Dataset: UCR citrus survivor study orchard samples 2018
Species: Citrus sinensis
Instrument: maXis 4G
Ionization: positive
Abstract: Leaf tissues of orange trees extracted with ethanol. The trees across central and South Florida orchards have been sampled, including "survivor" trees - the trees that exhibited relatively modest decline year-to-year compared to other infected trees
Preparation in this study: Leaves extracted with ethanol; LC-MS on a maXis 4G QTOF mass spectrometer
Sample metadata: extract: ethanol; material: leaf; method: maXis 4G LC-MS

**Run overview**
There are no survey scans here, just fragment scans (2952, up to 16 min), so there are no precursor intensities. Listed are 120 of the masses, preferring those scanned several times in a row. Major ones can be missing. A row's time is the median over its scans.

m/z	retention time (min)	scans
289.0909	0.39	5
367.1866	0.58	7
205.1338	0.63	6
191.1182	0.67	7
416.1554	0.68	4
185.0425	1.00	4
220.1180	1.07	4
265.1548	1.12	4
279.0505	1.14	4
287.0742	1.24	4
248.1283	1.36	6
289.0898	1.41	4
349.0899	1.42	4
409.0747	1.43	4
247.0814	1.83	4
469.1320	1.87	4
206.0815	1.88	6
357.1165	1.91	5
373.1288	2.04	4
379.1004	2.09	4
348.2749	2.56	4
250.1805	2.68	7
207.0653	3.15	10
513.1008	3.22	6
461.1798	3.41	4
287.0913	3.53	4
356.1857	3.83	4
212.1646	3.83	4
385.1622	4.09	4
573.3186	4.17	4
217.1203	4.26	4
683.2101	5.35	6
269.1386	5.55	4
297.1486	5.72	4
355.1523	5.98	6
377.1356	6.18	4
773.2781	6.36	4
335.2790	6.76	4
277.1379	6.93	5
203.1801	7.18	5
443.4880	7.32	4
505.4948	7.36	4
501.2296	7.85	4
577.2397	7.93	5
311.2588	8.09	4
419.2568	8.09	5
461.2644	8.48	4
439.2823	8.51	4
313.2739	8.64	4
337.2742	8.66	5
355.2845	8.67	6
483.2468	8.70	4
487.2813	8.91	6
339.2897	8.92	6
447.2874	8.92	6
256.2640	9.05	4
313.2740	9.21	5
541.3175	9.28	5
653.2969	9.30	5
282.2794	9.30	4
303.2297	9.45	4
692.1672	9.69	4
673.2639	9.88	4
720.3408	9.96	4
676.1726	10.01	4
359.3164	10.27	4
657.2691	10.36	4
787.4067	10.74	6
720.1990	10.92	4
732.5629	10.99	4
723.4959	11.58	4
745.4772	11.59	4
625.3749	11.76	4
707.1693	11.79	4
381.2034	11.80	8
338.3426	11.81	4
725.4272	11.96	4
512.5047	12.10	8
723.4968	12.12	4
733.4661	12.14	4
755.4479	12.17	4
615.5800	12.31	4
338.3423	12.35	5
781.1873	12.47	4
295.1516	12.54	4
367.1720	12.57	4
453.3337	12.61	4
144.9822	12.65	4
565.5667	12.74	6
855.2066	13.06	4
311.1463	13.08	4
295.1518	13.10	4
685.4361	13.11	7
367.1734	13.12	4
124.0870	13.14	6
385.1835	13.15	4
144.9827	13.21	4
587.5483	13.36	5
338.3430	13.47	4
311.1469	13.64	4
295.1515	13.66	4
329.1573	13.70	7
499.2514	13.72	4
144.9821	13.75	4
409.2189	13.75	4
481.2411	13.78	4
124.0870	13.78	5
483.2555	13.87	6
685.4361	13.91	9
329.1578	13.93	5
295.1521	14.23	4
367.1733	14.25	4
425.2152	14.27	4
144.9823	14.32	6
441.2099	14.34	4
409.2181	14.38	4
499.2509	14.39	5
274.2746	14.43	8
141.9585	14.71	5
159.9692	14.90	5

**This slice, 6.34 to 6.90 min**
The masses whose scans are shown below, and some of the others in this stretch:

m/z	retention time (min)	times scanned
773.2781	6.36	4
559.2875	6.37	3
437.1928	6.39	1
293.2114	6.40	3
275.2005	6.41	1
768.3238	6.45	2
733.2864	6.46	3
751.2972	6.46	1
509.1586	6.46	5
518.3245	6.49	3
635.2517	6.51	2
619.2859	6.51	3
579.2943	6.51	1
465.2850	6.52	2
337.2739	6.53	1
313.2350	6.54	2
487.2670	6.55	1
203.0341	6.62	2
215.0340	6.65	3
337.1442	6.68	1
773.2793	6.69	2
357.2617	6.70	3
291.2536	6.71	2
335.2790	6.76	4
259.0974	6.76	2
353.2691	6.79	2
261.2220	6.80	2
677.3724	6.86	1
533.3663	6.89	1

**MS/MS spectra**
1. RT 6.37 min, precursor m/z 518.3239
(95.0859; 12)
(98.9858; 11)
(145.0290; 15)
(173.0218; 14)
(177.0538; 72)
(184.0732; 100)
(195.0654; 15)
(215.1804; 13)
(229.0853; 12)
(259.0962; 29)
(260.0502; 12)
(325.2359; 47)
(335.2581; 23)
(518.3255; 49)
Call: Best ion formula, uncertain: C26H49NO7P+. Confidence 0.68. Class: Glycerophospholipids.
Peaks:
  95.0859: C7H11+
  145.0290: C9H5O2+
  173.0218: C3H10O6P+
  177.0538: C10H9O3+
  184.0732: C5H15NO4P+
  195.0654: C10H11O4+
  229.0853: C14H13O3+
  259.0962: C15H15O4+
  325.2359: C19H33O4+
  335.2581: C21H35O3+
  518.3255: C26H49NO7P+ (precursor)

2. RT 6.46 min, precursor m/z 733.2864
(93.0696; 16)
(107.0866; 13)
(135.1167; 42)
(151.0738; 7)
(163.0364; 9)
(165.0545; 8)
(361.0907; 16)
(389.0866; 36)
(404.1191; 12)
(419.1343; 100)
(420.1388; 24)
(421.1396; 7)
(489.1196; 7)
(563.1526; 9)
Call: Small ions: 135.1167 C10H15+, 93.0696 C7H9+.

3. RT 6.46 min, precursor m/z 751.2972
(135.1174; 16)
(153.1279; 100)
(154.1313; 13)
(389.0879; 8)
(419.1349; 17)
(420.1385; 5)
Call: Small ions: 153.1279 C10H17O+, 135.1174 C10H15+.

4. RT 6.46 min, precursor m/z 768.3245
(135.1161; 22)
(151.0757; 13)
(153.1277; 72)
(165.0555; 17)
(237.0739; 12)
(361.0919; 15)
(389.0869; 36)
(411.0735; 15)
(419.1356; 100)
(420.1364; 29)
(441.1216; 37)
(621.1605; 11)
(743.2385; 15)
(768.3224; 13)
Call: Small ions: 153.1277 C10H17O+, 151.0757 C9H11O2+, 135.1161 C10H15+.

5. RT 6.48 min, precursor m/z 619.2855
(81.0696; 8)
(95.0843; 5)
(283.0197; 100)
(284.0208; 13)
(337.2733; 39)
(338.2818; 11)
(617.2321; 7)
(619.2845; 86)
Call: Probably LPI 18:2, C27H49O12P, as [M+Na]+. Confidence 0.89.
Peaks:
  81.0696: C6H9+
  337.2733: C21H37O3+

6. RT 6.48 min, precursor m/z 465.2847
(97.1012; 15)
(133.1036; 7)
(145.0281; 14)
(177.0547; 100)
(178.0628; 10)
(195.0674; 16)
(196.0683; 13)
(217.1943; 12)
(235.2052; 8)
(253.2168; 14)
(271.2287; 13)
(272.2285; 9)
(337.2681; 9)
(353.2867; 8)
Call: Composition C26H41O7+; not identified further. Confidence 0.95.
Peaks:
  97.1012: C7H13+
  145.0281: C9H5O2+
  177.0547: C10H9O3+
  178.0628: C10H10O3+•
  217.1943: C16H25+
  235.2052: C16H27O+
  253.2168: C16H29O2+

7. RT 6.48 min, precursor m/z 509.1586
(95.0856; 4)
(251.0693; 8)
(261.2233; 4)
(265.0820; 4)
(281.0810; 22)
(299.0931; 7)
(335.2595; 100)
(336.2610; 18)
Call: Best ion formula, uncertain: C29H26NaO7+. This scan alone may not settle the call. Some main peaks are unassigned, so the spectrum may be mixed.

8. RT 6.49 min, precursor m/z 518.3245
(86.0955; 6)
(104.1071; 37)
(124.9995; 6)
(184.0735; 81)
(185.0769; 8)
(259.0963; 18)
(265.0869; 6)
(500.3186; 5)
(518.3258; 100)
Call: Lipid: LPC 18:3 (C26H48NO7P, [M+H]+).
Peaks:
  86.0955: C5H12N+
  104.1071: C5H14NO+
  124.9995: C2H6O4P+
  184.0735: C5H15NO4P+
  259.0963: C15H15O4+
  518.3258: C26H49NO7P+ (precursor)

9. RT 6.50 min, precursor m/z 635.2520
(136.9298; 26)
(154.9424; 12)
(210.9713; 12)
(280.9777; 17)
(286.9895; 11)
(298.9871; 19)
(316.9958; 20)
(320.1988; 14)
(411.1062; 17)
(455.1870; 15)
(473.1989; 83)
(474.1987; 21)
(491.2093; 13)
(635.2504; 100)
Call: Neutral losses: C6H10O5 to 473.1989, C6H12O6 to 455.1870.

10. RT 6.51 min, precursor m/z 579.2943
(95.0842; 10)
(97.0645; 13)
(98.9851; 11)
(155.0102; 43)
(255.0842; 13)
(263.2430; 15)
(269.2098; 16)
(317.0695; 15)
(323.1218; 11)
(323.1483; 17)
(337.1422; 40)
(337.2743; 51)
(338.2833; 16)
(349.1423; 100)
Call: No confident match or formula.

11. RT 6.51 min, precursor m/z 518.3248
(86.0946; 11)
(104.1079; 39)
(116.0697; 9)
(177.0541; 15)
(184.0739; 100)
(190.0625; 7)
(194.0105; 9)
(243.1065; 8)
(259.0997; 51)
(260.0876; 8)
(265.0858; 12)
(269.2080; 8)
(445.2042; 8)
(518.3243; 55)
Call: Level 3: LPC 18:3 | C26H48NO7P | [M+H]+.
Peaks:
  116.0697: C5H10NO2+
  177.0541: C10H9O3+
  184.0739: C5H15NO4P+
  190.0625: C7H13NO3P+
  518.3243: C26H49NO7P+ (precursor)

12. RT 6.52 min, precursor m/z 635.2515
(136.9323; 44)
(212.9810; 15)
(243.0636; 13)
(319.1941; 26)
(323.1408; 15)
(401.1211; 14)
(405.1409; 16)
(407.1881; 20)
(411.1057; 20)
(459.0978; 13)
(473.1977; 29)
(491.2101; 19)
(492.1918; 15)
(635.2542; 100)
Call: Neutral losses: C6H10O5 to 473.1977.

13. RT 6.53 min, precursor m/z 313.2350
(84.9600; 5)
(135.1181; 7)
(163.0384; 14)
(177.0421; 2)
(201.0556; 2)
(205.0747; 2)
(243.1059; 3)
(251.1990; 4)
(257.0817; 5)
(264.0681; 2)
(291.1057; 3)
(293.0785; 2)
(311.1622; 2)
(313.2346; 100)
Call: Best ion formula, uncertain: C16H34NaO4+. Another ion of the same compound would help confirm this.

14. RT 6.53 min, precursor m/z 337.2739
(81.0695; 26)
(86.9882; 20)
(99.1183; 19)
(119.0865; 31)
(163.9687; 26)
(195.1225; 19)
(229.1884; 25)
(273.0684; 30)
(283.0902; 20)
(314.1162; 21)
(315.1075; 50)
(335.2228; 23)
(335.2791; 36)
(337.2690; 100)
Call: Best ion formula, uncertain: C21H37O3+.

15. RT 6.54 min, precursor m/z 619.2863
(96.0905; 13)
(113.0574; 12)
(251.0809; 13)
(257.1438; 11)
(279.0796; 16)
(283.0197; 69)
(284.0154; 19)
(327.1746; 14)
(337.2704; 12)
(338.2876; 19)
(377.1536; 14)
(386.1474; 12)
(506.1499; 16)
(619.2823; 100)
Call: Tentatively the lipid LPI 18:2 (C27H49O12P, [M+Na]+). This scan alone may not settle the call. Confidence 0.69.
Peaks:
  113.0574: C4H10NaO2+
  251.0809: C11H17NaO3P+
  279.0796: C21H11O+
  284.0154: C11H8O9+•
  327.1746: C24H23O+
  337.2704: C19H38NaO3+
  506.1499: C19H32NaO12P+•
  619.2823: C27H49NaO12P+ (precursor)

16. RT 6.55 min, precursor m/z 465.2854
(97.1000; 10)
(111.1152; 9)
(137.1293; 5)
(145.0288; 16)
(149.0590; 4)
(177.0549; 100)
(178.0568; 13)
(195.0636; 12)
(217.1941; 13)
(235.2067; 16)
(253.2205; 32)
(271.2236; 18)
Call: Composition C26H41O7+; not identified further. This scan alone may not settle the call. Confidence 0.93.
Peaks:
  145.0288: C9H5O2+
  149.0590: C9H9O2+
  177.0549: C10H9O3+
  217.1941: C16H25+

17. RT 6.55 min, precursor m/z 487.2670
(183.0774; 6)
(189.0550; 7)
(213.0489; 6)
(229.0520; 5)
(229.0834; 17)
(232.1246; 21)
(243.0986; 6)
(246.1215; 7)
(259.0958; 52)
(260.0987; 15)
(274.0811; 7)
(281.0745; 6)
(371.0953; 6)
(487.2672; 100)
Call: Likely formula C26H40O7 ([M+Na]+, ion C26H40NaO7+). Another ion of the same compound would help confirm this. Confidence 0.84.
Peaks:
  183.0774: C11H12NaO+
  189.0550: C11H9O3+
  229.0834: C12H14NaO3+
  232.1246: C18H16+•
  243.0986: C13H16NaO3+
  246.1215: C13H19NaO3+•
  259.0958: C15H15O4+
  274.0811: C13H15NaO5+•
  487.2672: C26H40NaO7+ (precursor)

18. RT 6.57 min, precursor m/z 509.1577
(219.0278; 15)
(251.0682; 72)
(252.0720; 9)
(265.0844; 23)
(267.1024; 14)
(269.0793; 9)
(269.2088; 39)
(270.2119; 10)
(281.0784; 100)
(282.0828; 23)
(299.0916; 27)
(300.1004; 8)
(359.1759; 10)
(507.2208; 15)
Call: Best ion formula, uncertain: C29H26NaO7+. This scan alone may not settle the call. Confidence 0.72.
Peaks:
  219.0278: C11H7O5+
  251.0682: C14H12NaO3+
  267.1024: C17H15O3+
  281.0784: C15H14NaO4+
  299.0916: C17H15O5+

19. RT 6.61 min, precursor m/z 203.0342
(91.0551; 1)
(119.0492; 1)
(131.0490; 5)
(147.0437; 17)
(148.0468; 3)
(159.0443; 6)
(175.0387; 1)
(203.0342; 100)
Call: Likely formula C11H6O4 ([M+H]+, ion C11H7O4+). Confidence 0.99. Class: Coumarins and derivatives.
Peaks:
  119.0492: C8H7O+
  131.0490: C9H7O+
  147.0437: C9H7O2+
  159.0443: C10H7O2+
  175.0387: C10H7O3+
  203.0342: C11H7O4+ (precursor)

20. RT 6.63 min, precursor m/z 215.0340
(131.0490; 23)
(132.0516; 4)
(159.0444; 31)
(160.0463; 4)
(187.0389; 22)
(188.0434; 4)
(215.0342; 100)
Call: Composition C12H7O4+; not identified further. Confidence 1.00.
Peaks:
  131.0490: C9H7O+
  159.0444: C10H7O2+
  187.0389: C11H7O3+
  215.0342: C12H7O4+ (precursor)

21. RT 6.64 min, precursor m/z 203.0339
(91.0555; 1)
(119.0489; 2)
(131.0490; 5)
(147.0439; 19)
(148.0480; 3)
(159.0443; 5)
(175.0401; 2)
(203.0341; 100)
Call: Composition C11H7O4+; not identified further. Confidence 1.00. Class: Coumarins and derivatives.
Peaks:
  119.0489: C8H7O+
  131.0490: C9H7O+
  147.0439: C9H7O2+
  159.0443: C10H7O2+
  203.0341: C11H7O4+ (precursor)

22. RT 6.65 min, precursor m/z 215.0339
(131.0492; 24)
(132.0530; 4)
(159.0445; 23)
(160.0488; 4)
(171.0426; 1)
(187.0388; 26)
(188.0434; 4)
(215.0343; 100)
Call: Likely formula C12H6O4 ([M+H]+, ion C12H7O4+). Confidence 0.96.
Peaks:
  131.0492: C9H7O+
  159.0445: C10H7O2+
  187.0388: C11H7O3+
  215.0343: C12H7O4+ (precursor)
Possible structures for C12H6O4 [M+H]+ (probability):
  pyrano[3,2-h]chromene-2,9-dione, O=c1ccc2ccc3ccc(=O)oc3c2o1 (0.34)
  7-oxofuro[3,2-g]chromene-2-carbaldehyde, O=Cc1cc2cc3ccc(=O)oc3cc2o1 (0.09)
  4,7-dihydroxyacenaphthylene-1,2-dione, O=C1C(=O)c2cc(O)cc3cc(O)cc1c23 (0.08)
  3-(5-oxofuran-2-ylidene)-1-benzofuran-2-one, O=C1C=CC(=C2C(=O)Oc3ccccc32)O1 (0.07)
  3,7-dimethylidenefuro[2,3-f][1]benzofuran-2,6-dione, C=C1C(=O)Oc2cc3c(cc21)OC(=O)C3=C (0.04)
  something else (0.38)

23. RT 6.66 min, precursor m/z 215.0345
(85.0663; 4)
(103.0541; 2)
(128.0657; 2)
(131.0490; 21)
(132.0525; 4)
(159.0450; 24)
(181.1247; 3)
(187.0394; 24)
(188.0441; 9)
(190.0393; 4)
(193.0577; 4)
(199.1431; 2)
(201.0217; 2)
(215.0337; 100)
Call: Best ion formula, uncertain: C12H7O4+. This scan alone may not settle the call.

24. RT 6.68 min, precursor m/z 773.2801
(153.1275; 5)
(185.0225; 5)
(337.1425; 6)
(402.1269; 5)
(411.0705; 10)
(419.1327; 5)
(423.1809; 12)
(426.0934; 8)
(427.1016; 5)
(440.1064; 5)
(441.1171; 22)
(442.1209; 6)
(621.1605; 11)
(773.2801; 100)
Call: Small ions: 153.1275 C10H17O+.

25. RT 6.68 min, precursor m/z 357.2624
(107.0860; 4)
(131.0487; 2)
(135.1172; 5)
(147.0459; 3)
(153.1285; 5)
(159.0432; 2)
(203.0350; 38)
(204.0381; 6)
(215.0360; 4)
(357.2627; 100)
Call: Best ion formula, uncertain: C18H38NaO5+. Another ion of the same compound would help confirm this.

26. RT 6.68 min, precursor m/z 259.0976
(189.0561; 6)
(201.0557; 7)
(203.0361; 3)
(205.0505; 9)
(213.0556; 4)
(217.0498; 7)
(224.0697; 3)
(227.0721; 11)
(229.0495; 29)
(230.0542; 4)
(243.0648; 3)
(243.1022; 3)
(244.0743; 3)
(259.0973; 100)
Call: Best ion formula, uncertain: C15H15O4+. This scan alone may not settle the call.

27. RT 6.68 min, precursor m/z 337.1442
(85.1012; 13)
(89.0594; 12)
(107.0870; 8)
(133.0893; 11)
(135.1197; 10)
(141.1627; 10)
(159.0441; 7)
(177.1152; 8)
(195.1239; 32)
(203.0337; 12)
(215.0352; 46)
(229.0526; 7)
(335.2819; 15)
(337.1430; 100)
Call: Best ion formula, uncertain: C21H21O4+. This scan alone may not settle the call.

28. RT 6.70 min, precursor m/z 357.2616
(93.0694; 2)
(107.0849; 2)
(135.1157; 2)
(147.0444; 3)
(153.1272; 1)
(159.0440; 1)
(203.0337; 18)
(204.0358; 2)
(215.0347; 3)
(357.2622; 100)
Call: Best ion formula, uncertain: C18H38NaO5+. Another ion of the same compound would help confirm this.

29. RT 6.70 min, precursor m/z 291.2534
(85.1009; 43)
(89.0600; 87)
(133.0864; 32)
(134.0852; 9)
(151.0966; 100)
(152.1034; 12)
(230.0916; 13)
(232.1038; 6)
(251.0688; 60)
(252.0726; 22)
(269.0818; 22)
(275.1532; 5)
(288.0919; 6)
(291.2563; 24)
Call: Likely formula C16H34O4 ([M+H]+, ion C16H35O4+). Confidence 0.94. Class: Organooxygen compounds.
Peaks:
  85.1009: C6H13+
  151.0966: C6H15O4+
Possible structures for C16H34O4 [M+H]+ (probability):
  2-[2-(2-decoxyethoxy)ethoxy]ethanol, CCCCCCCCCCOCCOCCOCCO (0.15)
  something else (0.85)

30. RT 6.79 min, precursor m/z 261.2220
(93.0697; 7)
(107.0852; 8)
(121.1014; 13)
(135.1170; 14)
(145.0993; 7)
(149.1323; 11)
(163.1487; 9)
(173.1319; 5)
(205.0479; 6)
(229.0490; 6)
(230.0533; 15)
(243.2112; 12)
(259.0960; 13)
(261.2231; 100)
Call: Neutral losses: H2O to 243.2112. Small ions: 173.1319 C13H17+, 163.1487 C12H19+, 149.1323 C11H17+, 135.1170 C10H15+, 121.1014 C9H13+, 107.0852 C8H11+, 93.0697 C7H9+.

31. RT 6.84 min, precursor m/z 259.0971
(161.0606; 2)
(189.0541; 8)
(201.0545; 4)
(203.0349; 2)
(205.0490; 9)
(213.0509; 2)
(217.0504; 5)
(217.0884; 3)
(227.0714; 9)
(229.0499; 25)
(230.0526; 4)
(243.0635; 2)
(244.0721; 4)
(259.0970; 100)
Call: Neutral losses: CH4O to 227.0714, C3H6 to 217.0504.

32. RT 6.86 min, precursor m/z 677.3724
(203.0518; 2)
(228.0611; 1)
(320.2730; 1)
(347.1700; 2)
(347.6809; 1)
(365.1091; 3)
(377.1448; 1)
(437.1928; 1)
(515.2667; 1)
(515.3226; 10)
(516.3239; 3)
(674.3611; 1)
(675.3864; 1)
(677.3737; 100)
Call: Best ion formula, uncertain: C31H58NaO14+.
Peaks:
  203.0518: C6H12NaO6+
  347.1700: C16H27O8+
  365.1091: C14H21O11+
  377.1448: C16H25O10+
  515.3226: C27H47O9+
  677.3737: C31H58NaO14+ (precursor)

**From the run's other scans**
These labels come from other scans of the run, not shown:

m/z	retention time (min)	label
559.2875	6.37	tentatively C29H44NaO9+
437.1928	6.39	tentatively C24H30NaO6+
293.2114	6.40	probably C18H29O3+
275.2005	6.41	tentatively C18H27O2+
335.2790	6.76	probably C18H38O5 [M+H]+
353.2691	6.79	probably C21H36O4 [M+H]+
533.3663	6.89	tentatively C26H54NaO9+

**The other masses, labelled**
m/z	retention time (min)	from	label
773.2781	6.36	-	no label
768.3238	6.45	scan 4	no label
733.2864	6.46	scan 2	no label
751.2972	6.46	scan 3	no label
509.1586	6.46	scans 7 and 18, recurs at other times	tentatively C29H26NaO7+ (the spectrum may be mixed) (perhaps background, or a peak's tail)
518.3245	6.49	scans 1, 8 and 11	LPC 18:3, C26H48NO7P [M+H]+
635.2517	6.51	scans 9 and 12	no label
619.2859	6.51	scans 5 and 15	likely LPI 18:2, C27H49O12P [M+Na]+
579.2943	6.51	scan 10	no label
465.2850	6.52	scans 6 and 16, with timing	probably [M+H]+ of the molecule that gives 487.2670 (C26H40O7)
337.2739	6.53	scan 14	tentatively C21H37O3+
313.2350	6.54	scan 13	tentatively C16H34NaO4+
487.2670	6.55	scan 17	probably C26H40O7 [M+Na]+
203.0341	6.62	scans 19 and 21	probably C11H6O4 [M+H]+
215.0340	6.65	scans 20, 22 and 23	probably C12H6O4 [M+H]+
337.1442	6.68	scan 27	tentatively C21H21O4+
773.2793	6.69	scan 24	no label
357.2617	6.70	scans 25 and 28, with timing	probably [M+Na]+ of the molecule that gives 335.2790 (C18H38O5)
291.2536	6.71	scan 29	probably C16H34O4 [M+H]+
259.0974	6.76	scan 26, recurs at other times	tentatively C15H15O4+ (perhaps background, or a peak's tail)
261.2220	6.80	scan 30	no label
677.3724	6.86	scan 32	tentatively C31H58NaO14+

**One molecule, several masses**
- At 6.55 min, 2 masses probably come from one molecule, C26H40O7: 487.2670 [M+Na]+ and 465.2850 [M+H]+.
- At 6.76 min, 2 masses probably come from one molecule, C18H38O5: 335.2790 [M+H]+ and 357.2617 [M+Na]+.